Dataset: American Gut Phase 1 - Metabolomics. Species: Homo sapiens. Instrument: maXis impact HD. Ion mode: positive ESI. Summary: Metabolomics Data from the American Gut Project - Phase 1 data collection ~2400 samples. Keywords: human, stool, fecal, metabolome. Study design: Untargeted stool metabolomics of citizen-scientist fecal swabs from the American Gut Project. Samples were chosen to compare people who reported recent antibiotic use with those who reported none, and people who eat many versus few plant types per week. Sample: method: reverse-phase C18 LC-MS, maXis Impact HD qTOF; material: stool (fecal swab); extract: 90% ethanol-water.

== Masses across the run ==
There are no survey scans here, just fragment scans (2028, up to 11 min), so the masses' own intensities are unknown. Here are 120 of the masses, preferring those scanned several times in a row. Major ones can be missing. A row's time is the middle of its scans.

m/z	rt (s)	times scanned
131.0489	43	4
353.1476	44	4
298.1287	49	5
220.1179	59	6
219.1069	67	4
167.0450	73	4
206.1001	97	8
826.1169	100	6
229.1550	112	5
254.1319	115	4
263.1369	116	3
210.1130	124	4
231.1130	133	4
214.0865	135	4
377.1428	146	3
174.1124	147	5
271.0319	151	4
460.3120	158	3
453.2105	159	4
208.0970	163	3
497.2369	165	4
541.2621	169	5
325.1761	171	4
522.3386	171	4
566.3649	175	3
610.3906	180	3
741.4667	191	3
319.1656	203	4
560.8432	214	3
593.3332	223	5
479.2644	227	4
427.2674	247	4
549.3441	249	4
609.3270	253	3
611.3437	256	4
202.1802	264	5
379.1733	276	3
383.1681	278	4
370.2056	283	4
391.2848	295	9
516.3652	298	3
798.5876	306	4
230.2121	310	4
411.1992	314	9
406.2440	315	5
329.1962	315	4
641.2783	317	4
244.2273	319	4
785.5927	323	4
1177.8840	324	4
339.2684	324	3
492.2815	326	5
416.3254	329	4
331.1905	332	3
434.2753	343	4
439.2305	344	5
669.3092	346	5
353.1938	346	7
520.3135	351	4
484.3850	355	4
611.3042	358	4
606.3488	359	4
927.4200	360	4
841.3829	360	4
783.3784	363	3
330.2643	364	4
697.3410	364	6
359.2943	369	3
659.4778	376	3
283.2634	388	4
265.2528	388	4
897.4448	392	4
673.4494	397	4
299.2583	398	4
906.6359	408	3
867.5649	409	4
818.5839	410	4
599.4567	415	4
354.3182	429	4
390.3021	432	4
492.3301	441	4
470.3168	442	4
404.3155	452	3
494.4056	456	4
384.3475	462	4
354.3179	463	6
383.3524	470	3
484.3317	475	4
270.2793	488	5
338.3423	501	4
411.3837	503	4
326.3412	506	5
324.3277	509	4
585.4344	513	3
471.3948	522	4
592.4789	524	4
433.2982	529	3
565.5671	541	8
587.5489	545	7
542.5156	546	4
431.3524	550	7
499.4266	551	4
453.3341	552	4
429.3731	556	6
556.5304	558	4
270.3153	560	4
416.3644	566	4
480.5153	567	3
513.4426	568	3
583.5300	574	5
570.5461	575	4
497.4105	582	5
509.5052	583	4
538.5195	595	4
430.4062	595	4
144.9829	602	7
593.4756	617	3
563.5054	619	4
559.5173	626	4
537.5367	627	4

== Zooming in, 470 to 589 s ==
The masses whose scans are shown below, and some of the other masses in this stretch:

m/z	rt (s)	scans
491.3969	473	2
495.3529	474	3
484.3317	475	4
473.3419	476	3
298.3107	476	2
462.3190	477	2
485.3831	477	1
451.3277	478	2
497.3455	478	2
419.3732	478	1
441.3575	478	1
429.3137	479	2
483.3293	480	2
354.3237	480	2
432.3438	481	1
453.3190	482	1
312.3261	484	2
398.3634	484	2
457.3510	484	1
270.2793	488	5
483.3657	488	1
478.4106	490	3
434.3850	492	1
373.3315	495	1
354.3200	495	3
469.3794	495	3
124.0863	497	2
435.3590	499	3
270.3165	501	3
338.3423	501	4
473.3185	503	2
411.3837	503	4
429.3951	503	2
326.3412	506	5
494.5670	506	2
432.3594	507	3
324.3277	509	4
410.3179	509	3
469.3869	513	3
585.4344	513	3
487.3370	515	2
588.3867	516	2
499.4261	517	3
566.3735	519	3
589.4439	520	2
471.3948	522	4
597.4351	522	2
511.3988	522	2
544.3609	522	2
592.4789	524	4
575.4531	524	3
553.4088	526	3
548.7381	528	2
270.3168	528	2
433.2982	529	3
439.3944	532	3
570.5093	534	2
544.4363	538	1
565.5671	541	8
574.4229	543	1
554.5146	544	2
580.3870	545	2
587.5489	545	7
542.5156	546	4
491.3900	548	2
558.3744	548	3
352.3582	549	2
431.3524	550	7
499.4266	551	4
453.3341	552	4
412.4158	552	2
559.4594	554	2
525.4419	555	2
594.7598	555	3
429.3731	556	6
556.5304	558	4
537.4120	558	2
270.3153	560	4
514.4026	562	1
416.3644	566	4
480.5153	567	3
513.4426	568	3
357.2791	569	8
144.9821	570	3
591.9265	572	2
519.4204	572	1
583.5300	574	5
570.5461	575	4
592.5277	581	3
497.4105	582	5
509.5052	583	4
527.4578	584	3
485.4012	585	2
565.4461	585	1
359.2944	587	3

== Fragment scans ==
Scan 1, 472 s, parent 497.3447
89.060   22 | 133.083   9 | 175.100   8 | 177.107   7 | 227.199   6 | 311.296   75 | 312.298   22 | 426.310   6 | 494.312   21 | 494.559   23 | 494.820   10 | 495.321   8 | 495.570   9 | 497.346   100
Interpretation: Tentative composition C26H50NaO7+. This ion alone may not settle the call.

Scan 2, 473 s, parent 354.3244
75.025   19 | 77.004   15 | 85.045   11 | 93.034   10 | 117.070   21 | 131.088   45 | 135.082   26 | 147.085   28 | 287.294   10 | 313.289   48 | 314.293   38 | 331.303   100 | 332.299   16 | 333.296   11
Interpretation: Low-mass fragments fit 117.070 C9H9+, 93.034 C6H5O+. Formula: undetermined. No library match.

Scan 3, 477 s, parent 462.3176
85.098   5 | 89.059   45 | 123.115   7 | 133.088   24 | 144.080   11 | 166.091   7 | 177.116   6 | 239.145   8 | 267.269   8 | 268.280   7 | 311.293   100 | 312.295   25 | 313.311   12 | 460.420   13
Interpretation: Low-mass fragments fit 144.080 C10H10N+, 89.059 C4H9O2+. Commonly read as 89.059 (polyethylene glycol unit), though other structures fit. Formula: undetermined. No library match.

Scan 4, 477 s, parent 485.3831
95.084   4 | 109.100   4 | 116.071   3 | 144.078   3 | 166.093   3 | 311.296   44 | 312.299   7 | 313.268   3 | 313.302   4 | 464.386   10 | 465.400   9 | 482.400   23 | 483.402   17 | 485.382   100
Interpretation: Tentative composition C28H53O6+.

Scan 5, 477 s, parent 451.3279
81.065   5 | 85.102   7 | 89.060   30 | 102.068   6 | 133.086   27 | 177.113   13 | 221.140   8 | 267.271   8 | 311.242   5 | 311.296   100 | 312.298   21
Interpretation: Low-mass fragments fit 133.086 C6H13O3+, 89.060 C4H9O2+, 85.102 C6H13+. Commonly read as 133.086 (polyethylene glycol unit), 89.060 (polyethylene glycol unit), though other structures fit. Ranked ion formulas (unconfirmed): C23H47O8+ 0.19. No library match.

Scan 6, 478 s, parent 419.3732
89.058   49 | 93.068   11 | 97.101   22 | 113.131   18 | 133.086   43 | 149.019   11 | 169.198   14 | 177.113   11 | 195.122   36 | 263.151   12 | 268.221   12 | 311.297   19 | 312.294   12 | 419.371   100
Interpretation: Likely formula C24H50O5 ([M+H]+, ion C24H51O5+).

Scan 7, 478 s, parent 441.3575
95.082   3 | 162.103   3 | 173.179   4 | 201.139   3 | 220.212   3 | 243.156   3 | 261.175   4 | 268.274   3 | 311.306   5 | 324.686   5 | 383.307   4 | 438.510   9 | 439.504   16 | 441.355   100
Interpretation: Tentative composition C26H49O5+. A better scan would help confirm this.

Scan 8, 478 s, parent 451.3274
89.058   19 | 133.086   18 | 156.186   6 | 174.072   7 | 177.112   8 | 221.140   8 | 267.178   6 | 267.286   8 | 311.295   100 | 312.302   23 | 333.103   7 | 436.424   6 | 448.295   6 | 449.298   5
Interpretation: Low-mass fragments fit 133.086 C6H13O3+. Commonly read as 133.086 (polyethylene glycol unit), though other structures fit. Ranked ion formulas (unconfirmed): C23H47O8+ 0.17. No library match.

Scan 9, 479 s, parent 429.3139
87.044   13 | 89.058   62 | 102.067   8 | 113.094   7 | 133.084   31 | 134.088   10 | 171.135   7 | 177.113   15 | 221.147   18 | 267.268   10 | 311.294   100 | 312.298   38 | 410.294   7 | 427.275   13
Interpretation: Low-mass fragments fit 87.044 C4H7O2+. Formula: undetermined. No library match.

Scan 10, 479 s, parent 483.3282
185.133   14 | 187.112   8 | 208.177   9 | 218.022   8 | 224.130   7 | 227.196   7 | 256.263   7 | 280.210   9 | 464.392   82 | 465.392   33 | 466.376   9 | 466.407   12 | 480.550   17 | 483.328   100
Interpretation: Tentative composition C25H48NaO7+. This ion alone may not settle the call.

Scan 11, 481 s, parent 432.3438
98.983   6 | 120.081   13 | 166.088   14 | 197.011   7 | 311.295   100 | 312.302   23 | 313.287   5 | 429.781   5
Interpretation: Tentative composition C25H47NNaO3+. This ion alone may not settle the call.

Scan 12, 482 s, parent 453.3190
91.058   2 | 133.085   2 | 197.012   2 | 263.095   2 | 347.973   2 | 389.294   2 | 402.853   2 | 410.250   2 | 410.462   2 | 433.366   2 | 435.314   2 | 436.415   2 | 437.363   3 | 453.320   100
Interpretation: Tentative composition C24H46NaO6+. A better scan would help confirm this.

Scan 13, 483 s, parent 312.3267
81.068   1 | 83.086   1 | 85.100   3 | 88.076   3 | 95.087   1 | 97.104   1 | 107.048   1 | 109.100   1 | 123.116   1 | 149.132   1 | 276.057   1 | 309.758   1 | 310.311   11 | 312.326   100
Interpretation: Assigned ions: 88.076 C4H10NO+, 85.100 C6H13+. Tentative composition C20H42NO+.

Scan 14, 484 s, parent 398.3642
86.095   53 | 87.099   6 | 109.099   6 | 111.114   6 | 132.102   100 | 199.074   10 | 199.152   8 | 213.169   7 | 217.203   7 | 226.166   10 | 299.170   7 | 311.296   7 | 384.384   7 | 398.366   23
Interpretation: Likely formula C24H47NO3 ([M+H]+, ion C24H48NO3+). A better scan would help confirm this.
Chance of each structure for C24H47NO3 [M+H]+: 0.28 4-methyl-2-(octadecanoylamino)pentanoic acid, CCCCCCCCCCCCCCCCCC(=O)NC(CC(C)C)C(=O)O | 0.16 2-(octadecanoylamino)hexanoic acid, CCCCCCCCCCCCCCCCCC(=O)NC(CCCC)C(=O)O | 0.56 not listed

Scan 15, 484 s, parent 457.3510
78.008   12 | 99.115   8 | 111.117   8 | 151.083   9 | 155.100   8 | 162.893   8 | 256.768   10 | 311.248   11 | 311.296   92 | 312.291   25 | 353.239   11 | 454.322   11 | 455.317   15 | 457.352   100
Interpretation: Tentative composition C26H49O6+. A better scan would help confirm this.

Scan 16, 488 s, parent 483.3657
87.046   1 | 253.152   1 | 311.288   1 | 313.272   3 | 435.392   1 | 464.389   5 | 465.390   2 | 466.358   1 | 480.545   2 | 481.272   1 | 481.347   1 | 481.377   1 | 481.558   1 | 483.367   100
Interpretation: Tentative composition C26H52NaO6+. This ion alone may not settle the call.

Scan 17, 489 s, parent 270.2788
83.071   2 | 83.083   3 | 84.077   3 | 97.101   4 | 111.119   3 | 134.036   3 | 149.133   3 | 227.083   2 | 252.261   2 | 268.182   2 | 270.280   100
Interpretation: Tentative composition C17H36NO+.

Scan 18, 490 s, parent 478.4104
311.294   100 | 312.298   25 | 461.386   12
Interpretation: Composition C26H56NO6+; not identified further. Much of the strong signal is not assigned to this ion.

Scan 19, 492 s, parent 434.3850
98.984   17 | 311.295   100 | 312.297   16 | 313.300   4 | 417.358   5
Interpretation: Composition C24H52NO5+; not identified further. Much of the strong signal is not assigned to this ion.

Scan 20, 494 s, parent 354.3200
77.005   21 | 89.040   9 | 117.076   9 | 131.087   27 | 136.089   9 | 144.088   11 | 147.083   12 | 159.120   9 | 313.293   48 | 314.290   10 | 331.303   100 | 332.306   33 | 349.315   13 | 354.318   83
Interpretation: Formula: undetermined. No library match.

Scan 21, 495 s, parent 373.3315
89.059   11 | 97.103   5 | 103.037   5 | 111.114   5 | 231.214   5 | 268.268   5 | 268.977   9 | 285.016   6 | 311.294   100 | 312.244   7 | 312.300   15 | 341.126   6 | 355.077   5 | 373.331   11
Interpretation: Likely formula C22H44O4 ([M+H]+, ion C22H45O4+).
Chance of each structure for C22H44O4 [M+H]+: 0.39 2-(2-hydroxyethoxy)ethyl octadecanoate, CCCCCCCCCCCCCCCCCC(=O)OCCOCCO | 0.22 2-(2-hydroxyethoxy)ethyl 16-methylheptadecanoate, CC(C)CCCCCCCCCCCCCCC(=O)OCCOCCO | 0.06 2-(2-hydroxyethoxy)ethyl 2-octyldecanoate, CCCCCCCCC(CCCCCCCC)C(=O)OCCOCCO | 0.33 not listed

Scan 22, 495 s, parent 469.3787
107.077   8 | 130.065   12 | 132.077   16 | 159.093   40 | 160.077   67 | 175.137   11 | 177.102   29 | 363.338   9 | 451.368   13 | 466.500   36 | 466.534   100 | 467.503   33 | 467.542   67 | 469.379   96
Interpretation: Neutral losses: H2O to 451.368. Fragment formulas: 177.102 C10H13N2O+, 159.093 C10H11N2+. Composition C30H49N2O2+; not identified further.

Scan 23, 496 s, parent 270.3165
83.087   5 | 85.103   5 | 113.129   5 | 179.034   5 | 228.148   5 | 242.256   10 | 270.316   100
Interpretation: Tentative composition C18H40N+.

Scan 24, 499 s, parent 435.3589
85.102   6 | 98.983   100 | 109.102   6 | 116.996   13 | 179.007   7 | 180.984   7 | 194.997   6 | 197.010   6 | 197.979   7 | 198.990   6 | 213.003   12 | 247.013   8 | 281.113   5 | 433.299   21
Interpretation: Composition C24H52O4P+; not identified further. A better scan would help confirm this.

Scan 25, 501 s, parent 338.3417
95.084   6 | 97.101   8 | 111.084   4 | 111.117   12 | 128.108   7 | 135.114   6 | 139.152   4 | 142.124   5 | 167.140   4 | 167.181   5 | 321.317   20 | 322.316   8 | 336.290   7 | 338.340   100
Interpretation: Fragment formulas: 111.117 C8H15+, 97.101 C7H13+. Composition C22H44NO+; not identified further.

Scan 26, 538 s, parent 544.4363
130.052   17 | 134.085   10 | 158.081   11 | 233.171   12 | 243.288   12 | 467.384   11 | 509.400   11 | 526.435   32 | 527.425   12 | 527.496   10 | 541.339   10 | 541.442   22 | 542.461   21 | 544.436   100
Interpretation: Neutral losses: H2O + NH3 to 509.400. Fragment formulas: 509.400 C34H53O3+, 158.081 C7H12NO3+. Tentative composition C34H58NO4+.

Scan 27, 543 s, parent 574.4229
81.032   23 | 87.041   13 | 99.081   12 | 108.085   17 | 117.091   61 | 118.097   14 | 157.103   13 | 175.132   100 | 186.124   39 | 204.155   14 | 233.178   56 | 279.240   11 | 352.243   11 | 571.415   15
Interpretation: Low-mass fragments fit 117.091 C6H13O2+, 99.081 C6H11O+. Formula: undetermined. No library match.

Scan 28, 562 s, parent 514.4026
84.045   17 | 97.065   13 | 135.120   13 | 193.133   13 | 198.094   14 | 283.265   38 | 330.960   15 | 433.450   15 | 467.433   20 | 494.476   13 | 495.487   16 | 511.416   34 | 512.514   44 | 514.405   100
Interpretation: Low-mass fragments fit 97.065 C6H9O+. Formula: undetermined. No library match.

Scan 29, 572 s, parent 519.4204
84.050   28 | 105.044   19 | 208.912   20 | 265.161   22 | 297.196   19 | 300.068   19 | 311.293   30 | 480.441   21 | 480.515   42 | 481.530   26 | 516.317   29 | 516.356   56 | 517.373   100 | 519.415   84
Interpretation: Low-mass fragments fit 105.044 C6H5N2+. Formula: undetermined. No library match.

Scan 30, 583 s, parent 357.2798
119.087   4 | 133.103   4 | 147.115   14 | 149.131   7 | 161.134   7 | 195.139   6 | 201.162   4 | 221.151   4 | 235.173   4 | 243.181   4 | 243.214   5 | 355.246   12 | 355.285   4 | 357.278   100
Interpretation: Composition C24H37O2+; not identified further. A better scan would help confirm this.

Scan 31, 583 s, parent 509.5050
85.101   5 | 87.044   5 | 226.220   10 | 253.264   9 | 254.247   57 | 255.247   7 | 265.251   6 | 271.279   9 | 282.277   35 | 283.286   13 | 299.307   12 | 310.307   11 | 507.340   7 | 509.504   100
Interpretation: Tentative composition C32H65N2O2+. A better scan would help confirm this.

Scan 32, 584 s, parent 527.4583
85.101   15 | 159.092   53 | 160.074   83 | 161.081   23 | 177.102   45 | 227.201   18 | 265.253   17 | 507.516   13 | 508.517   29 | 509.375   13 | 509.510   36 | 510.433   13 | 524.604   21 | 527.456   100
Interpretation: Tentative composition C34H59N2O2+.

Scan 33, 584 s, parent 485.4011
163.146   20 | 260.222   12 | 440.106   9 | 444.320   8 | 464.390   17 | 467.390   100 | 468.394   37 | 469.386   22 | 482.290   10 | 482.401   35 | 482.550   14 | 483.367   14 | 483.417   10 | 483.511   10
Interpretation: Neutral losses: H2O to 467.390. Tentative composition C32H53O3+. A better scan would help confirm this.

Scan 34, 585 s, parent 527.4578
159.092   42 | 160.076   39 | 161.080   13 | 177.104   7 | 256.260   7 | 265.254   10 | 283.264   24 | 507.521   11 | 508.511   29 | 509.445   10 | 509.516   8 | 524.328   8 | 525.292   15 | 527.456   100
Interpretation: Assigned product ions: 509.445 C34H57N2O+, 160.076 C10H10NO+, 159.092 C10H11N2+. Likely N-lignoceroyl-5-hydroxytryptamide, CCCCCCCCCCCCCCCCCCCCCCCC(=O)NCCc1c[nH]c2ccc(O)cc12 or a close isomer (C34H58N2O2, [M+H]+).

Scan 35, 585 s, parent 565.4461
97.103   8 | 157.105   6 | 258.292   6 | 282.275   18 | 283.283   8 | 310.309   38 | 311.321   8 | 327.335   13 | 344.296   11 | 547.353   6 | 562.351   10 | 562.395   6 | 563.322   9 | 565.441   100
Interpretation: Tentative composition C32H62NaO6+. This ion alone may not settle the call.

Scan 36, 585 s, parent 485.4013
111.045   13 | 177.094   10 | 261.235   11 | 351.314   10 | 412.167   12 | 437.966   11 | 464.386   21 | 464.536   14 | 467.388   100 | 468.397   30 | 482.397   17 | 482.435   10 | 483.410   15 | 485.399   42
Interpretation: Tentative composition C32H53O3+. A better scan would help confirm this.

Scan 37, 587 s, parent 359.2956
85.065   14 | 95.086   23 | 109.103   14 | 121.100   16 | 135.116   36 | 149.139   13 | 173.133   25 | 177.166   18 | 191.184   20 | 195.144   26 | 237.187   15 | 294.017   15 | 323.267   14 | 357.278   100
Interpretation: Low-mass fragments fit 135.116 C10H15+, 85.065 C5H9O+. Ranked ion formulas (unconfirmed): C24H39O2+ 0.10. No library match.

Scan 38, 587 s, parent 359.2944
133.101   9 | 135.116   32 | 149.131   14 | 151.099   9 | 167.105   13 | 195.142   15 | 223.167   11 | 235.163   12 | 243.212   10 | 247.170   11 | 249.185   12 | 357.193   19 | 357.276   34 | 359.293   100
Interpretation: Fragments: 249.185 C16H25O2+, 247.170 C16H23O2+, 135.116 C10H15+. Tentative composition C24H39O2+.

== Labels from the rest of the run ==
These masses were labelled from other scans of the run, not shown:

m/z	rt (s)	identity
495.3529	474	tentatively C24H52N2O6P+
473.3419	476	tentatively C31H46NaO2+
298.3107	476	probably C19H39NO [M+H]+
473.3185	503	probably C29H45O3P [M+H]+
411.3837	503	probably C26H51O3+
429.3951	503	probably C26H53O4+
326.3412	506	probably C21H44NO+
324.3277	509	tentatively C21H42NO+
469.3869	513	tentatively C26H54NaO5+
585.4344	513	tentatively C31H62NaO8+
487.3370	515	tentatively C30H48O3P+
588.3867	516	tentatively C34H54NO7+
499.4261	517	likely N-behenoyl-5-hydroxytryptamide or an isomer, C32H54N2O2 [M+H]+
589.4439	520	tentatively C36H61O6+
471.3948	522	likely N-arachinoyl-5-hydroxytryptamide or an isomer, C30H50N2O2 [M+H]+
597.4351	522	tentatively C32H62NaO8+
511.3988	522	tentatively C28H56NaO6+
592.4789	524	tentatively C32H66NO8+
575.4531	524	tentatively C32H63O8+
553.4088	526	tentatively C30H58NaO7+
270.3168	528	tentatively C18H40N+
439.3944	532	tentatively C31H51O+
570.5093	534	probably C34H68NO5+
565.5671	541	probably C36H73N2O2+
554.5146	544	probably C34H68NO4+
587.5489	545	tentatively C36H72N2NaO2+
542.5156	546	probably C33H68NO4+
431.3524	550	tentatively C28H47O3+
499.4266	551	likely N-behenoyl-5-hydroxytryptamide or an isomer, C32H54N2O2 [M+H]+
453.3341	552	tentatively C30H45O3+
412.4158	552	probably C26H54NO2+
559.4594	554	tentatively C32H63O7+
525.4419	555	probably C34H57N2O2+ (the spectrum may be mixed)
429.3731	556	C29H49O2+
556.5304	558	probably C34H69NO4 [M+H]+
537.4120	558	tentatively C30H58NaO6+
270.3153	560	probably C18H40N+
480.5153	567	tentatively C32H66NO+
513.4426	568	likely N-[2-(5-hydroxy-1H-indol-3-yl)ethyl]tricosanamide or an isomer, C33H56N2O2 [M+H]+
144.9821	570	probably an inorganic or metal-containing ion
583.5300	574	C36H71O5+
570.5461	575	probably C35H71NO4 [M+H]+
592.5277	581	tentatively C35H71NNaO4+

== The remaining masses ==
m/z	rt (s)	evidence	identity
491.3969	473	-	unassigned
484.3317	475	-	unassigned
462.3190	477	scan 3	unassigned
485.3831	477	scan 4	tentatively C28H53O6+
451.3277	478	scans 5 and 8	unassigned
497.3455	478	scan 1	tentatively C26H50NaO7+
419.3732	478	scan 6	probably C24H50O5 [M+H]+
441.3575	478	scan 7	tentatively C26H49O5+
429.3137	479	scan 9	unassigned
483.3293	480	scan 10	tentatively C25H48NaO7+
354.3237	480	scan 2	unassigned
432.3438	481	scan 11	tentatively C25H47NNaO3+
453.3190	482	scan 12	tentatively C24H46NaO6+
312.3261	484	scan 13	tentatively C20H42NO+
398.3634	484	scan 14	probably C24H47NO3 [M+H]+
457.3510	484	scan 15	tentatively C26H49O6+
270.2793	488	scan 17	tentatively C17H36NO+
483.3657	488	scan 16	tentatively C26H52NaO6+
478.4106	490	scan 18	probably C26H56NO6+ (the spectrum may be mixed)
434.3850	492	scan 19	probably C24H52NO5+ (the spectrum may be mixed)
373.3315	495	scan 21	probably C22H44O4 [M+H]+
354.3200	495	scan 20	unassigned
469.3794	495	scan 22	probably C30H49N2O2+
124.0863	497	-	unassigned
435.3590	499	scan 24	probably C24H52O4P+
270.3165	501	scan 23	tentatively C18H40N+
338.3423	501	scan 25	probably C22H44NO+
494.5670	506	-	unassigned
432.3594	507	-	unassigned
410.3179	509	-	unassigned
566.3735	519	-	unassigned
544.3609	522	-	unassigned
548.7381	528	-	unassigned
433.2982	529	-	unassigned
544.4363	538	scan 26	tentatively C34H58NO4+
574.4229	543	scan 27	unassigned
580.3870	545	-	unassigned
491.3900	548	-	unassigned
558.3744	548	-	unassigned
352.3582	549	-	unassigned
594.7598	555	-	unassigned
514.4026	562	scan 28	unassigned
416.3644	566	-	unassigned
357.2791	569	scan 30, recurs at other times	probably C24H37O2+ (perhaps background, or a peak's tail)
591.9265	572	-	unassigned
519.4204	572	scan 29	unassigned
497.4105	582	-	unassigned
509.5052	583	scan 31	tentatively C32H65N2O2+
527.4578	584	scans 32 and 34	likely N-lignoceroyl-5-hydroxytryptamide or an isomer, C34H58N2O2 [M+H]+
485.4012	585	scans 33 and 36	tentatively C32H53O3+
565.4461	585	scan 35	tentatively C32H62NaO6+
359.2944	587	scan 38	tentatively C24H39O2+